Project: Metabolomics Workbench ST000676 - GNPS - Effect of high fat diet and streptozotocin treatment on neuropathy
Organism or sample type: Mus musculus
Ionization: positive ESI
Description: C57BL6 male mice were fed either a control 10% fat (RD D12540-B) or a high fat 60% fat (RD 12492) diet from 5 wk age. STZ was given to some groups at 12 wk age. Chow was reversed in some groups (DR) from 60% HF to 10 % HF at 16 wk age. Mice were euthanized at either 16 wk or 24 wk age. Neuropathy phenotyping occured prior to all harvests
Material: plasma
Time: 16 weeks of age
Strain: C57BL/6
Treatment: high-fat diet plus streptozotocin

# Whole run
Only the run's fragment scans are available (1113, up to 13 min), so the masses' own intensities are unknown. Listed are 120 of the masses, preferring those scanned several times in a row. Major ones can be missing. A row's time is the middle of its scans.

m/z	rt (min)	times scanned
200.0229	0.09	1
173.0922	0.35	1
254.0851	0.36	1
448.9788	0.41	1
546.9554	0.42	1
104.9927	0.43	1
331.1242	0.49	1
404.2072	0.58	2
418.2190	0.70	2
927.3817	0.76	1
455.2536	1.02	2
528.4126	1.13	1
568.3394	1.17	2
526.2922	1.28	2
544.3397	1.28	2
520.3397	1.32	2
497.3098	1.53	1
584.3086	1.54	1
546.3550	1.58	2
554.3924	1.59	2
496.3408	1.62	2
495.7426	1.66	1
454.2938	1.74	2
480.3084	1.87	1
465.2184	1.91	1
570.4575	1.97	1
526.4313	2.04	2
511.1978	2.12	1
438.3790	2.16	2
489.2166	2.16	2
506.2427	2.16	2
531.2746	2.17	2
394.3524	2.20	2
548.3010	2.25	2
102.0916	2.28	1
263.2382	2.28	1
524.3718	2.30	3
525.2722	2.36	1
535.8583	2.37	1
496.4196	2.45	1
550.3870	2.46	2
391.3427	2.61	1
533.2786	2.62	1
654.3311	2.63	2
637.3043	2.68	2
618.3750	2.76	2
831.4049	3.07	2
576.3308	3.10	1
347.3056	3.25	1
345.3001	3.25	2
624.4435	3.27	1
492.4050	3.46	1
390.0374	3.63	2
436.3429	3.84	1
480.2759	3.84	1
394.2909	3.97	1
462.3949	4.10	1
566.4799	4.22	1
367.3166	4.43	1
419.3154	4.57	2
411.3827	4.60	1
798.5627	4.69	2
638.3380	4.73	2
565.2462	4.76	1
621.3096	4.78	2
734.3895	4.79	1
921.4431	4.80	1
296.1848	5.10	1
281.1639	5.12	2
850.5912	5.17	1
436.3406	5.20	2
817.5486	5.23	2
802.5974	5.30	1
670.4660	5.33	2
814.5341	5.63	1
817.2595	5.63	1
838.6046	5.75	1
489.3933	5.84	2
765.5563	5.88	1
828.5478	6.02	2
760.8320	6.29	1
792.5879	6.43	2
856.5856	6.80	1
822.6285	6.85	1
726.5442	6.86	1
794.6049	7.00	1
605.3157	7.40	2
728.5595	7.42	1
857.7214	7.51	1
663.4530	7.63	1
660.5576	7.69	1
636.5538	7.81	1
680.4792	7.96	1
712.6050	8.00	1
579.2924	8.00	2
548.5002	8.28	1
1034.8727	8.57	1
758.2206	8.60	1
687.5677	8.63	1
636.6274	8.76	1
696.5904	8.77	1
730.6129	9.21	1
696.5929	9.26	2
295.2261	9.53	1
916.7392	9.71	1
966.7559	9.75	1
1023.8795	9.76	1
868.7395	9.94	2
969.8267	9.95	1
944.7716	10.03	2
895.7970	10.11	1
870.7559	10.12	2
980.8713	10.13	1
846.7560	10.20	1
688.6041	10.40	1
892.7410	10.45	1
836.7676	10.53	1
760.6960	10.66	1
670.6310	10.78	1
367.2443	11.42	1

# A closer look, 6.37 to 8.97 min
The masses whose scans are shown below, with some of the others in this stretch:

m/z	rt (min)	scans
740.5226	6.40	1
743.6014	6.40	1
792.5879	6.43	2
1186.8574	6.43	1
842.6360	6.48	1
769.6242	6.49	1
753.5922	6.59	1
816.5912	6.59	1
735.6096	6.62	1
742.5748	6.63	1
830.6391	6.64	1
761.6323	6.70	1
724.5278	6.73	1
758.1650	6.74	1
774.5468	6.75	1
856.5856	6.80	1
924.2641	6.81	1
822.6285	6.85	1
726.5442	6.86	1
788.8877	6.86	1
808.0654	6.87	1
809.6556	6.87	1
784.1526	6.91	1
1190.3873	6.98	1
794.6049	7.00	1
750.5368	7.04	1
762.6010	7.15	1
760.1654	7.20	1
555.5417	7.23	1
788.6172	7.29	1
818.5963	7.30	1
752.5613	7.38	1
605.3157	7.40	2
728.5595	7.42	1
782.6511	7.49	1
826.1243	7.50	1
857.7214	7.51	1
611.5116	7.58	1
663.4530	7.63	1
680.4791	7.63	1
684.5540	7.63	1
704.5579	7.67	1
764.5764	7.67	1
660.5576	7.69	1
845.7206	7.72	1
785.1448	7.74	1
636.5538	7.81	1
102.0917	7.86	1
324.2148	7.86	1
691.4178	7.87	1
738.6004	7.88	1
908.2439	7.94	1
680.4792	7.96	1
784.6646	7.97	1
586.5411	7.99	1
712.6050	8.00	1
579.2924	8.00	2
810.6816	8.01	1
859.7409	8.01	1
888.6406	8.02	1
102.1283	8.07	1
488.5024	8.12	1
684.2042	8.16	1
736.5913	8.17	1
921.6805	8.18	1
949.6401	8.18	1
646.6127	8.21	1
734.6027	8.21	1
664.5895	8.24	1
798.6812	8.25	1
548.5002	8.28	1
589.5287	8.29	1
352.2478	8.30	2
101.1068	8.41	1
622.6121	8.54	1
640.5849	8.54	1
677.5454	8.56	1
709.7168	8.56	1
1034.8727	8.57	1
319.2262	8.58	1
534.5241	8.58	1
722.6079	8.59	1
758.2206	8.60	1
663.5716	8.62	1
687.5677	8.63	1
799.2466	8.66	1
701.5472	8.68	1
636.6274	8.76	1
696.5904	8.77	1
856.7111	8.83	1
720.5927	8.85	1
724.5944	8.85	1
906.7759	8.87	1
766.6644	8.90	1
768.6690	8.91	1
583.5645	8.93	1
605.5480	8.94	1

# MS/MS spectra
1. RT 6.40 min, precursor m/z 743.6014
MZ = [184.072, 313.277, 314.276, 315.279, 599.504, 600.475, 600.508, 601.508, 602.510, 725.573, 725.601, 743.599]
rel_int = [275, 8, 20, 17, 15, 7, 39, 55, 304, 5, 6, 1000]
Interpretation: C42H84N2O6P+; most likely C42H83N2O6P as [M+H]+. No structure assigned. Confidence 0.98.
Peaks:
- 184.072 = C5H15NO4P+
- 600.508 = C35H71NO4P+
- 743.599 = precursor

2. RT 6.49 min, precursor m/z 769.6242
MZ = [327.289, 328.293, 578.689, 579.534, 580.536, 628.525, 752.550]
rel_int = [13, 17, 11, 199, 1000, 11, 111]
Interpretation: Ion formula probably C44H85N2O8+. This ion alone may not settle the call.

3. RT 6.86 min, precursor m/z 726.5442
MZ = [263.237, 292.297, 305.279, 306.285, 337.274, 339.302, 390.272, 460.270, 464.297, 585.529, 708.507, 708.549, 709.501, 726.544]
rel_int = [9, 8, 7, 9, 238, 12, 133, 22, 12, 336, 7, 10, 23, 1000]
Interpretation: Ion formula C41H77NO7P+; adduct and structure open.

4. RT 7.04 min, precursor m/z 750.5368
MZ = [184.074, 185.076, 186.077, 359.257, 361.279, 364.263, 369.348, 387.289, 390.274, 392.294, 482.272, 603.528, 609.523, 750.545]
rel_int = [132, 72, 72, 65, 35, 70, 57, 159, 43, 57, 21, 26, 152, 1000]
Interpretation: No annotation.

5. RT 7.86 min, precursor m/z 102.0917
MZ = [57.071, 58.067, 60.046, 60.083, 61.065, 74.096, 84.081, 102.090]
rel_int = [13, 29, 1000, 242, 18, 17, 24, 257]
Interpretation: Ion formula probably C5H12NO+. Much of the strong signal is not assigned to this ion.

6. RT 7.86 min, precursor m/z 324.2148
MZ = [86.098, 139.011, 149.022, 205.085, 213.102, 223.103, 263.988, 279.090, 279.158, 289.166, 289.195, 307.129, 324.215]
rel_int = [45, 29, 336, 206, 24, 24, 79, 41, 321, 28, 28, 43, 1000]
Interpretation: Ion formula probably C18H30NO4+. This scan alone may not settle the call. Confidence 0.90.
Peaks:
- 149.022 = C8H5O3+
- 279.158 = C16H23O4+ (C2H7N lost)
- 324.215 = precursor

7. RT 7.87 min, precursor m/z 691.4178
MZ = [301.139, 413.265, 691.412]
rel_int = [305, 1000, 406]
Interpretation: Ion formula probably C40H60NaO8+. This scan alone may not settle the call. Confidence 0.88.
Peaks:
- 301.139 = C16H22NaO4+
- 413.265 = C24H38NaO4+
- 691.412 = precursor

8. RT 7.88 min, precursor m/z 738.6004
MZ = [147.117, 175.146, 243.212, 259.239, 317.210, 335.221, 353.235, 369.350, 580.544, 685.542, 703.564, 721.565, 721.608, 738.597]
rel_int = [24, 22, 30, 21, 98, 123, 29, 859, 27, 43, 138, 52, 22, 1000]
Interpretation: Tentatively CCCCCC(O)C=CC1C(O)CC(=O)C1CC=CCCCC(=O)OC1CCC2(C)C(=CCC3C2CCC2(C)C(C(C)CCCC(C)C)CCC32)C1 or a related isomer (C47H76O5, [M+NH4]+). Confidence 0.51. Class: Steroids and steroid derivatives.
Chance of each structure for C47H76O5 [M+NH4]+:
- CCCCCC(O)C=CC1C(O)CC(=O)C1CC=CCCCC(=O)OC1CCC2(C)C(=CCC3C2CCC2(C)C(C(C)CCCC(C)C)CCC32)C1 30%
- none of these 70%
Peaks:
- 317.210 = C20H29O3+
- 335.221 = C20H31O4+
- 369.350 = C27H45+
- 703.564 = C47H75O4+ (H2O + NH3 lost)
- 738.597 = precursor

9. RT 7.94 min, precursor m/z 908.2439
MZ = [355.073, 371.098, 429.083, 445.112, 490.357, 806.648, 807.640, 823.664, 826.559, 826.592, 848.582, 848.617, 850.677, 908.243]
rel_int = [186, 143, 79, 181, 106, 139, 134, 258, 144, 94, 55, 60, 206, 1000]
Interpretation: Reads as siloxane background ion. This scan alone may not settle the call. Confidence 0.90.

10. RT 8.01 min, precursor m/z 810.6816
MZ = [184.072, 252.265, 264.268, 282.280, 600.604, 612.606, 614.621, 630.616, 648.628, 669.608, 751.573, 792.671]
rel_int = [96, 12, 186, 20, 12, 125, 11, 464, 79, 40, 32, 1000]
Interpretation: Tentatively the lipid HexCer 42:2;O2 (C48H91NO8, [M+H]+). Confidence 0.55.
Peaks:
- 264.268 = C18H34N+
- 612.606 = C42H78NO+
- 630.616 = C42H80NO2+
- 648.628 = C42H82NO3+
- 792.671 = C48H90NO7+ (H2O lost)

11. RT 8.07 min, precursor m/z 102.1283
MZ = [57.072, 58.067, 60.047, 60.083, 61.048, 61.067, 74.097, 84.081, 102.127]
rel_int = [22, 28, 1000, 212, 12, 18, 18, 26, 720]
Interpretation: Ion formula probably C6H16N+. Much of the strong signal is not assigned to this ion.

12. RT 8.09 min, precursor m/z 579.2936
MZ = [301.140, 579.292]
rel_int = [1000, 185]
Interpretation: Ion formula probably C32H44NaO8+. This scan alone may not settle the call. Confidence 0.89.
Peaks:
- 301.140 = C16H22NaO4+
- 579.292 = precursor

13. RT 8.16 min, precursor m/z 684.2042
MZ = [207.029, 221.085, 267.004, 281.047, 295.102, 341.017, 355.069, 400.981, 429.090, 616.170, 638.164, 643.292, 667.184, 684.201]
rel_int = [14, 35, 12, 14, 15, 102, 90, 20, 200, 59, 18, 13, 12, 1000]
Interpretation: Reads as siloxane background ion. Confidence 0.95.

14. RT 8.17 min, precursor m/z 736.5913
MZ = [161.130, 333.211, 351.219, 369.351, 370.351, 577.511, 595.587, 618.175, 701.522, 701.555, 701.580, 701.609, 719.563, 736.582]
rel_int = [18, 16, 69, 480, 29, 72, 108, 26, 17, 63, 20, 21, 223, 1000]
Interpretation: C47H78NO5+; most likely C47H74O5 as [M+NH4]+. No structure assigned. Confidence 0.89. Class: Steroids and steroid derivatives.
Peaks:
- 351.219 = C23H29NO2+•
- 369.351 = C27H45+
- 719.563 = C47H75O5+ (NH3 lost)
- 736.582 = precursor

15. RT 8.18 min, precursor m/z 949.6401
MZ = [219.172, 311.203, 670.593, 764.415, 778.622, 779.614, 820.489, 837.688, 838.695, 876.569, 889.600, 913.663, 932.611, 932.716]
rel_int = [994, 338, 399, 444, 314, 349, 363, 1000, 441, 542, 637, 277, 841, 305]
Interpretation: Mass differences fit NH3 to 932.611, HCl to 913.663.

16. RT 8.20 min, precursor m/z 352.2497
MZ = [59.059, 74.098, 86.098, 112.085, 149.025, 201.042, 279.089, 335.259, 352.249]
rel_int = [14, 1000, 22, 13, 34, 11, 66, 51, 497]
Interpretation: Ion formula C20H34NO4+; adduct and structure open. This scan alone may not settle the call.

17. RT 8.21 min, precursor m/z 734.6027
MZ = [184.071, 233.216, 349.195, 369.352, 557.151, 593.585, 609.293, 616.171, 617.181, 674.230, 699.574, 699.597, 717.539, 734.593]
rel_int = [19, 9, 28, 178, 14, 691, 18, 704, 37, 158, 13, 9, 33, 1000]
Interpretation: Ion formula C41H85NO7P+; adduct and structure open. Confidence 0.98. Class: Glycerophospholipids.
Peaks:
- 369.352 = C27H45+
- 593.585 = C39H77O3+

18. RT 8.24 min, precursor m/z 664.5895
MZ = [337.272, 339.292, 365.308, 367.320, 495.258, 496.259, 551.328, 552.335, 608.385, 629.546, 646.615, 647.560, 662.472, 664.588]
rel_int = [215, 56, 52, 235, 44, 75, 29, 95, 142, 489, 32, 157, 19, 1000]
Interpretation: Fragments are those of a diacylglycerol. Mass fits DG 18:2_20:1, C41H74O5, as [M+NH4]+. Chain lengths come from the fragments; sn-positions and double-bond positions are open.
Peaks:
- 337.272 = C21H37O3+
- 339.292 = C24H37N+•
- 365.308 = C26H39N+•
- 367.320 = C23H43O3+
- 629.546 = C41H73O4+ (H2O + NH3 lost)
- 647.560 = C41H75O5+ (NH3 lost)
- 664.588 = precursor

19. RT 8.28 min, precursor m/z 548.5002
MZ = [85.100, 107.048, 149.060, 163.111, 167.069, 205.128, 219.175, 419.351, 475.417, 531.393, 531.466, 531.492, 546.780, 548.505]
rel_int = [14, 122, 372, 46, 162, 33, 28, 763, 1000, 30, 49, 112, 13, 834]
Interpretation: [M+NH4]+ of C35H62O3; probably Irganox 1076, CCCCCCCCCCCCCCCCCCOC(=O)CCc1cc(C(C)(C)C)c(O)c(C(C)(C)C)c1 or a near isomer. Confidence 0.77. Class: Fatty Acyls.
Peaks:
- 107.048 = C7H7O+
- 149.060 = C9H9O2+
- 163.111 = C11H15O+
- 167.069 = C9H11O3+
- 419.351 = C27H47O3+
- 475.417 = C31H55O3+ (C4H11N lost)
- 548.505 = precursor

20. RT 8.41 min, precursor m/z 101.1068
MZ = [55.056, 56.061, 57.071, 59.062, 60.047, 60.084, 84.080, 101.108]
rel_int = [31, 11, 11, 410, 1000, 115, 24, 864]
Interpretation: C5H13N2+; most likely C5H12N2 as [M+H]+. No structure assigned. Much of the strong signal is not assigned to this ion.

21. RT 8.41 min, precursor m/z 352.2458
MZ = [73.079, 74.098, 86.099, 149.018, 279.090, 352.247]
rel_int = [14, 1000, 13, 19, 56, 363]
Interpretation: Ion formula probably C20H34NO4+. This scan alone may not settle the call.

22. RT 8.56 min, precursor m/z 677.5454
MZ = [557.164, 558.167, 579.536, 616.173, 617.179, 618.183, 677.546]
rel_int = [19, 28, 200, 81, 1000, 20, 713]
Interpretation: Ion formula probably C43H74NaO4+. This ion alone may not settle the call.

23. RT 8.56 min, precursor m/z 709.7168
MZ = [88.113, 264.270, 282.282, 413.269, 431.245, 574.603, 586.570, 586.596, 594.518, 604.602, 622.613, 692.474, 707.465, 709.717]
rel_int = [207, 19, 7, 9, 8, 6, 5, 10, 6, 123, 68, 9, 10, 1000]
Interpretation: Fragments with one fitting formula: 88.113 C5H14N+. Tentative formulas, best first: C45H93N2O3+, score 0.17.

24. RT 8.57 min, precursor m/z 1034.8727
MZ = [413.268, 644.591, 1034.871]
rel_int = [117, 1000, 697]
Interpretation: Ion formula probably C66H116NO7+. This ion alone may not settle the call. Confidence 0.51.
Peaks:
- 413.268 = C26H37O4+
- 1034.871 = precursor

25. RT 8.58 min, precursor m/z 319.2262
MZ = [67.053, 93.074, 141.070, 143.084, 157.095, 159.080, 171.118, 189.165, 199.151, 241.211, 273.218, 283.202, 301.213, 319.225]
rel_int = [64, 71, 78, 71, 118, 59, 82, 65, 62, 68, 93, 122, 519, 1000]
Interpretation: Ion formula C20H31O3+; adduct and structure open. This scan alone may not settle the call.

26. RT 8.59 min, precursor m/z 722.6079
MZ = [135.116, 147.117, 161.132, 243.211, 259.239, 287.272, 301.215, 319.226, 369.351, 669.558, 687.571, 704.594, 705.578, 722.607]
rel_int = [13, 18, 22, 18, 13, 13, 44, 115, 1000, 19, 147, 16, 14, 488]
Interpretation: Ion formula C47H80NO4+; adduct and structure open. Confidence 0.99. Class: Steroids and steroid derivatives.
Peaks:
- 301.215 = C20H29O2+
- 319.226 = C20H31O3+
- 369.351 = C27H45+
- 687.571 = C47H75O3+ (H2O + NH3 lost)
- 722.607 = precursor

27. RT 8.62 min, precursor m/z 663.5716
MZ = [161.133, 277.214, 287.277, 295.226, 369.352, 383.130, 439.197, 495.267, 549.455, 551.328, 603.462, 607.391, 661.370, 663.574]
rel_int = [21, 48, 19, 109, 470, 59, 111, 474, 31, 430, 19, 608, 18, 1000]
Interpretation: C45H75O3+; most likely C45H74O3 as [M+H]+. No structure assigned.

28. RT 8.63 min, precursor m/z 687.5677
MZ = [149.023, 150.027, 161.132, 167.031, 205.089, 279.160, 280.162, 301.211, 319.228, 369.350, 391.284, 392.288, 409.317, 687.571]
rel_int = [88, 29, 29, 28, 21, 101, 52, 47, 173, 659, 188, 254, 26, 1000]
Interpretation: C47H75O3+; most likely C47H74O3 as [M+H]+. No structure assigned. Confidence 0.91. Class: Steroids and steroid derivatives.
Peaks:
- 149.023 = C8H5O3+
- 161.132 = C12H17+
- 319.228 = C20H31O3+
- 369.350 = C27H45+
- 687.571 = precursor

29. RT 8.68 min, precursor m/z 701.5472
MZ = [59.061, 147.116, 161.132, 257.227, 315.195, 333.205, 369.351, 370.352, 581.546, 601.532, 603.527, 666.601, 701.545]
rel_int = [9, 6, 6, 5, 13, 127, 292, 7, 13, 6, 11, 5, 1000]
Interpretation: Ion formula C47H73O4+; adduct and structure open. Confidence 0.91. Class: Steroids and steroid derivatives.
Peaks:
- 315.195 = C20H27O3+
- 333.205 = C20H29O4+
- 369.351 = C27H45+
- 701.545 = precursor

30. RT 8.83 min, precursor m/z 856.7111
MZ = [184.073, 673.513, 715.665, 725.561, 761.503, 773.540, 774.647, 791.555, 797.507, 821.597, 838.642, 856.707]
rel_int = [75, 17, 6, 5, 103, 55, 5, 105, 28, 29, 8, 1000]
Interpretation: [M+H]+ of PC O-42:2, C50H98NO7P (rule-based lipid annotation). Sum composition; the individual chains are not resolved.
Peaks:
- 184.073 = C5H15NO4P+
- 673.513 = C38H74O7P+
- 774.647 = C48H89NO4P+
- 856.707 = precursor

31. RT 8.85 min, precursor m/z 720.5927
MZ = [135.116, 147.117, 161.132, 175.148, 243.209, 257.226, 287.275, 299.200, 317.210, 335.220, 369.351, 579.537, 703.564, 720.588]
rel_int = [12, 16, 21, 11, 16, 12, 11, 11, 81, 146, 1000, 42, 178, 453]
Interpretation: [M+NH4]+ of C47H74O4; best candidate, uncertain: CCCCCC(O)C=CC1C(=O)C=CC1CC=CCCCC(=O)OC1CCC2(C)C(=CCC3C2CCC2(C)C(C(C)CCCC(C)C)CCC32)C1. Confidence 0.62. Class: Steroids and steroid derivatives.
Chance of each structure for C47H74O4 [M+NH4]+:
- CCCCCC(O)C=CC1C(=O)C=CC1CC=CCCCC(=O)OC1CCC2(C)C(=CCC3C2CCC2(C)C(C(C)CCCC(C)C)CCC32)C1 62%
- none of these 38%
Peaks:
- 317.210 = C20H29O3+
- 335.220 = C20H31O4+
- 369.351 = C27H45+
- 703.564 = C47H75O4+ (NH3 lost)
- 720.588 = precursor

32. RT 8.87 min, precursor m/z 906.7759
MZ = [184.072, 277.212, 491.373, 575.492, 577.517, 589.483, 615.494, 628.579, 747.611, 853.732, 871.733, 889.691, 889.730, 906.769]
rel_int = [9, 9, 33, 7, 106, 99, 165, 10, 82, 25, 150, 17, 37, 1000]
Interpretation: Ion formula C55H104NO8+; adduct and structure open. Confidence 0.99. Class: Glycerolipids.
Peaks:
- 491.373 = C30H51O5+
- 577.517 = C37H69O4+
- 589.483 = C37H65O5+
- 747.611 = C46H83O7+
- 871.733 = C55H99O7+ (H2O + NH3 lost)
- 906.769 = precursor

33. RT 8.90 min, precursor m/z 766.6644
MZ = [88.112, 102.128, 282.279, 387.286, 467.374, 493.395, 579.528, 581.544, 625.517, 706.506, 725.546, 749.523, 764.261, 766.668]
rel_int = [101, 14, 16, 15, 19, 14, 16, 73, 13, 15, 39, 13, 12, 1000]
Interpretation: Fragments with one fitting formula: 102.128 C6H16N+, 88.112 C5H14N+.

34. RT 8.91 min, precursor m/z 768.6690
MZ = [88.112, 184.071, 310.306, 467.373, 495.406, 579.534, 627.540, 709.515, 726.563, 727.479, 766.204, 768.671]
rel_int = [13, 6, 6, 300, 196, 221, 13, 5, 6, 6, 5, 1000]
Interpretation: Ion formula probably C46H90NO7+.
Peaks:
- 467.373 = C28H51O5+
- 495.406 = C30H55O5+
- 579.534 = C37H71O4+
- 768.671 = precursor

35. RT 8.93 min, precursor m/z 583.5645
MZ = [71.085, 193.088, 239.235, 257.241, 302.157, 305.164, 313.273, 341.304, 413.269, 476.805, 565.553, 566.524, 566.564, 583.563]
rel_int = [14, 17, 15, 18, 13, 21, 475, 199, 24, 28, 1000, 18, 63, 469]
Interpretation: Ion formula C37H75O4+; adduct and structure open. Confidence 1.00. Class: Glycerolipids.
Peaks:
- 313.273 = C19H37O3+
- 341.304 = C21H41O3+
- 565.553 = C37H73O3+ (H2O lost)
- 583.563 = precursor

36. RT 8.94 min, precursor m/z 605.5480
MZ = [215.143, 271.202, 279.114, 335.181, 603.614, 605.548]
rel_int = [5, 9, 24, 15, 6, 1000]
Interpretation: Ion formula C37H74NaO4+; adduct and structure open. This ion alone may not settle the call.

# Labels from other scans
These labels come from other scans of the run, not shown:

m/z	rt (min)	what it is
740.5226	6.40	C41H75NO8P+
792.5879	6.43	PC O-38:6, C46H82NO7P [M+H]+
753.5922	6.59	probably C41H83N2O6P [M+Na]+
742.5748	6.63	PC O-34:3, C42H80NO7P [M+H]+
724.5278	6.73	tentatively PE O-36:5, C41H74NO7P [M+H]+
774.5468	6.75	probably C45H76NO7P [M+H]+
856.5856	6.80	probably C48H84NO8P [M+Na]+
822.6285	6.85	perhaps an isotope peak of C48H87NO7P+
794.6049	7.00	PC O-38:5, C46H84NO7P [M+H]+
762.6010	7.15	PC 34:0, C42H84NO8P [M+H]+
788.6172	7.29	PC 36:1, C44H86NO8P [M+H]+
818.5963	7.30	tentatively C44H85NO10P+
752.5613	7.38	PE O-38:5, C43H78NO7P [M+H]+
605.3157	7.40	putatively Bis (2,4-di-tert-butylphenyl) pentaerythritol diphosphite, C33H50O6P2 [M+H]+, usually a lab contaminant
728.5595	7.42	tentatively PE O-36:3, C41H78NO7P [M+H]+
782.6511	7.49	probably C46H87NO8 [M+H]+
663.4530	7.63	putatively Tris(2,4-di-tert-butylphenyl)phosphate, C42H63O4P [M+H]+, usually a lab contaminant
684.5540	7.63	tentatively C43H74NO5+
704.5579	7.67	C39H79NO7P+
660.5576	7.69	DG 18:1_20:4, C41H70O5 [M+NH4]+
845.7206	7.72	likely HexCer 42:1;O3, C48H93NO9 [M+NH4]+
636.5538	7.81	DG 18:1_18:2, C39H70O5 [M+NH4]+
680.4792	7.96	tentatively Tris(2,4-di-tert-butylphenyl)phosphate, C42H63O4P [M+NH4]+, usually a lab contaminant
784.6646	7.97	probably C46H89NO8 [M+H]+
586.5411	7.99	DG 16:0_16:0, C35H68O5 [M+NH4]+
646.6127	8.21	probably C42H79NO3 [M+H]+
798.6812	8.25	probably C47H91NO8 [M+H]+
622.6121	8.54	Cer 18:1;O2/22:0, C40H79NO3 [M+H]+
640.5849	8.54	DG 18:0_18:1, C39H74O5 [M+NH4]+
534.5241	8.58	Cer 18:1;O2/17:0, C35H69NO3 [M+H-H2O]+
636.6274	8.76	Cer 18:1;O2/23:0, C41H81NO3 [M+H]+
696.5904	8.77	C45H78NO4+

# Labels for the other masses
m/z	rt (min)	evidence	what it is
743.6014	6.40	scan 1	probably C42H83N2O6P [M+H]+
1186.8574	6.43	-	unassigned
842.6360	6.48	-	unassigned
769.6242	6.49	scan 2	tentatively C44H85N2O8+
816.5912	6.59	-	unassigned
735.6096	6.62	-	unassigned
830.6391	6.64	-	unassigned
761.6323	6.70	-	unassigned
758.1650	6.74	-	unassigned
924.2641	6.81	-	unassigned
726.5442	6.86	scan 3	probably C41H77NO7P+
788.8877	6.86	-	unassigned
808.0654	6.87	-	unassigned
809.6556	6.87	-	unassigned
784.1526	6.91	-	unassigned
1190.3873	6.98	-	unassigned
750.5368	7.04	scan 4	unassigned
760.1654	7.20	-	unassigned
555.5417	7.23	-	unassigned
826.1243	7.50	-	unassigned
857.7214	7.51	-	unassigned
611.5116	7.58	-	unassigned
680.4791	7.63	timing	probably [M+NH4]+ of the molecule that gives 663.4530 (putatively Tris(2,4-di-tert-butylphenyl)phosphate), usually a lab contaminant
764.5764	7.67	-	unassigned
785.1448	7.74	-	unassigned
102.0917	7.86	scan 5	tentatively C5H12NO+ (the spectrum may be mixed)
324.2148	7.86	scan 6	tentatively C18H30NO4+
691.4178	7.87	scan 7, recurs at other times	tentatively C40H60NaO8+ (perhaps background, or a peak's tail)
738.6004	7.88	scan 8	tentatively CCCCCC(O)C=CC1C(O)CC(=O)C1CC=CCCCC(=O)OC1CCC2(C)C(=CCC3C2CCC2(C)C(C(C)CCCC(C)C)CCC32)C1 or an isomer, C47H76O5 [M+NH4]+
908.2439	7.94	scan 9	probably a siloxane background ion
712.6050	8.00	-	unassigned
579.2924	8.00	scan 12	tentatively C32H44NaO8+
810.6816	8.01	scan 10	tentatively HexCer 42:2;O2, C48H91NO8 [M+H]+
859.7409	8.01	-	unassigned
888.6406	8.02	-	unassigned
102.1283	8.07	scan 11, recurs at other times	tentatively C6H16N+ (the spectrum may be mixed) (perhaps background, or a peak's tail)
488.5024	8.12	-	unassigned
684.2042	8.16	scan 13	probably a siloxane background ion
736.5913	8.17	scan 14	probably C47H74O5 [M+NH4]+
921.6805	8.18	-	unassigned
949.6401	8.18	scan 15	unassigned
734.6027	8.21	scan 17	C41H85NO7P+
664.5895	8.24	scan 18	DG 18:2_20:1, C41H74O5 [M+NH4]+
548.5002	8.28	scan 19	likely Irganox 1076 or an isomer, C35H62O3 [M+NH4]+, usually a lab contaminant
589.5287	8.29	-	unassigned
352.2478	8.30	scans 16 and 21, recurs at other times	probably C20H34NO4+ (perhaps background, or a peak's tail)
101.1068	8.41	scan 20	probably C5H12N2 [M+H]+ (the spectrum may be mixed)
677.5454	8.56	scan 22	tentatively C43H74NaO4+
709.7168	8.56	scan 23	unassigned
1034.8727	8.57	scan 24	tentatively C66H116NO7+
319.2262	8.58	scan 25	probably C20H31O3+
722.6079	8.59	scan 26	C47H80NO4+
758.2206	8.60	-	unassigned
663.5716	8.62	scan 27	probably C45H74O3 [M+H]+
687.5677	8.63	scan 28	probably C47H74O3 [M+H]+
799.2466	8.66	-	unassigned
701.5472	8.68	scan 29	C47H73O4+
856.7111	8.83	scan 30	PC O-42:2, C50H98NO7P [M+H]+
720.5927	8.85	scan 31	tentatively CCCCCC(O)C=CC1C(=O)C=CC1CC=CCCCC(=O)OC1CCC2(C)C(=CCC3C2CCC2(C)C(C(C)CCCC(C)C)CCC32)C1, C47H74O4 [M+NH4]+
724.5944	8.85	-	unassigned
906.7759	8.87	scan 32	C55H104NO8+
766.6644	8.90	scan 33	unassigned
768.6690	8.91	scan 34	tentatively C46H90NO7+
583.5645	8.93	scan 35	C37H75O4+
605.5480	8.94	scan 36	probably C37H74NaO4+

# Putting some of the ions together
- At 7.63 min, 2 masses probably come from one molecule, putatively Tris(2,4-di-tert-butylphenyl)phosphate (C42H63O4P), usually a lab contaminant: 663.4530 [M+H]+ and 680.4791 [M+NH4]+.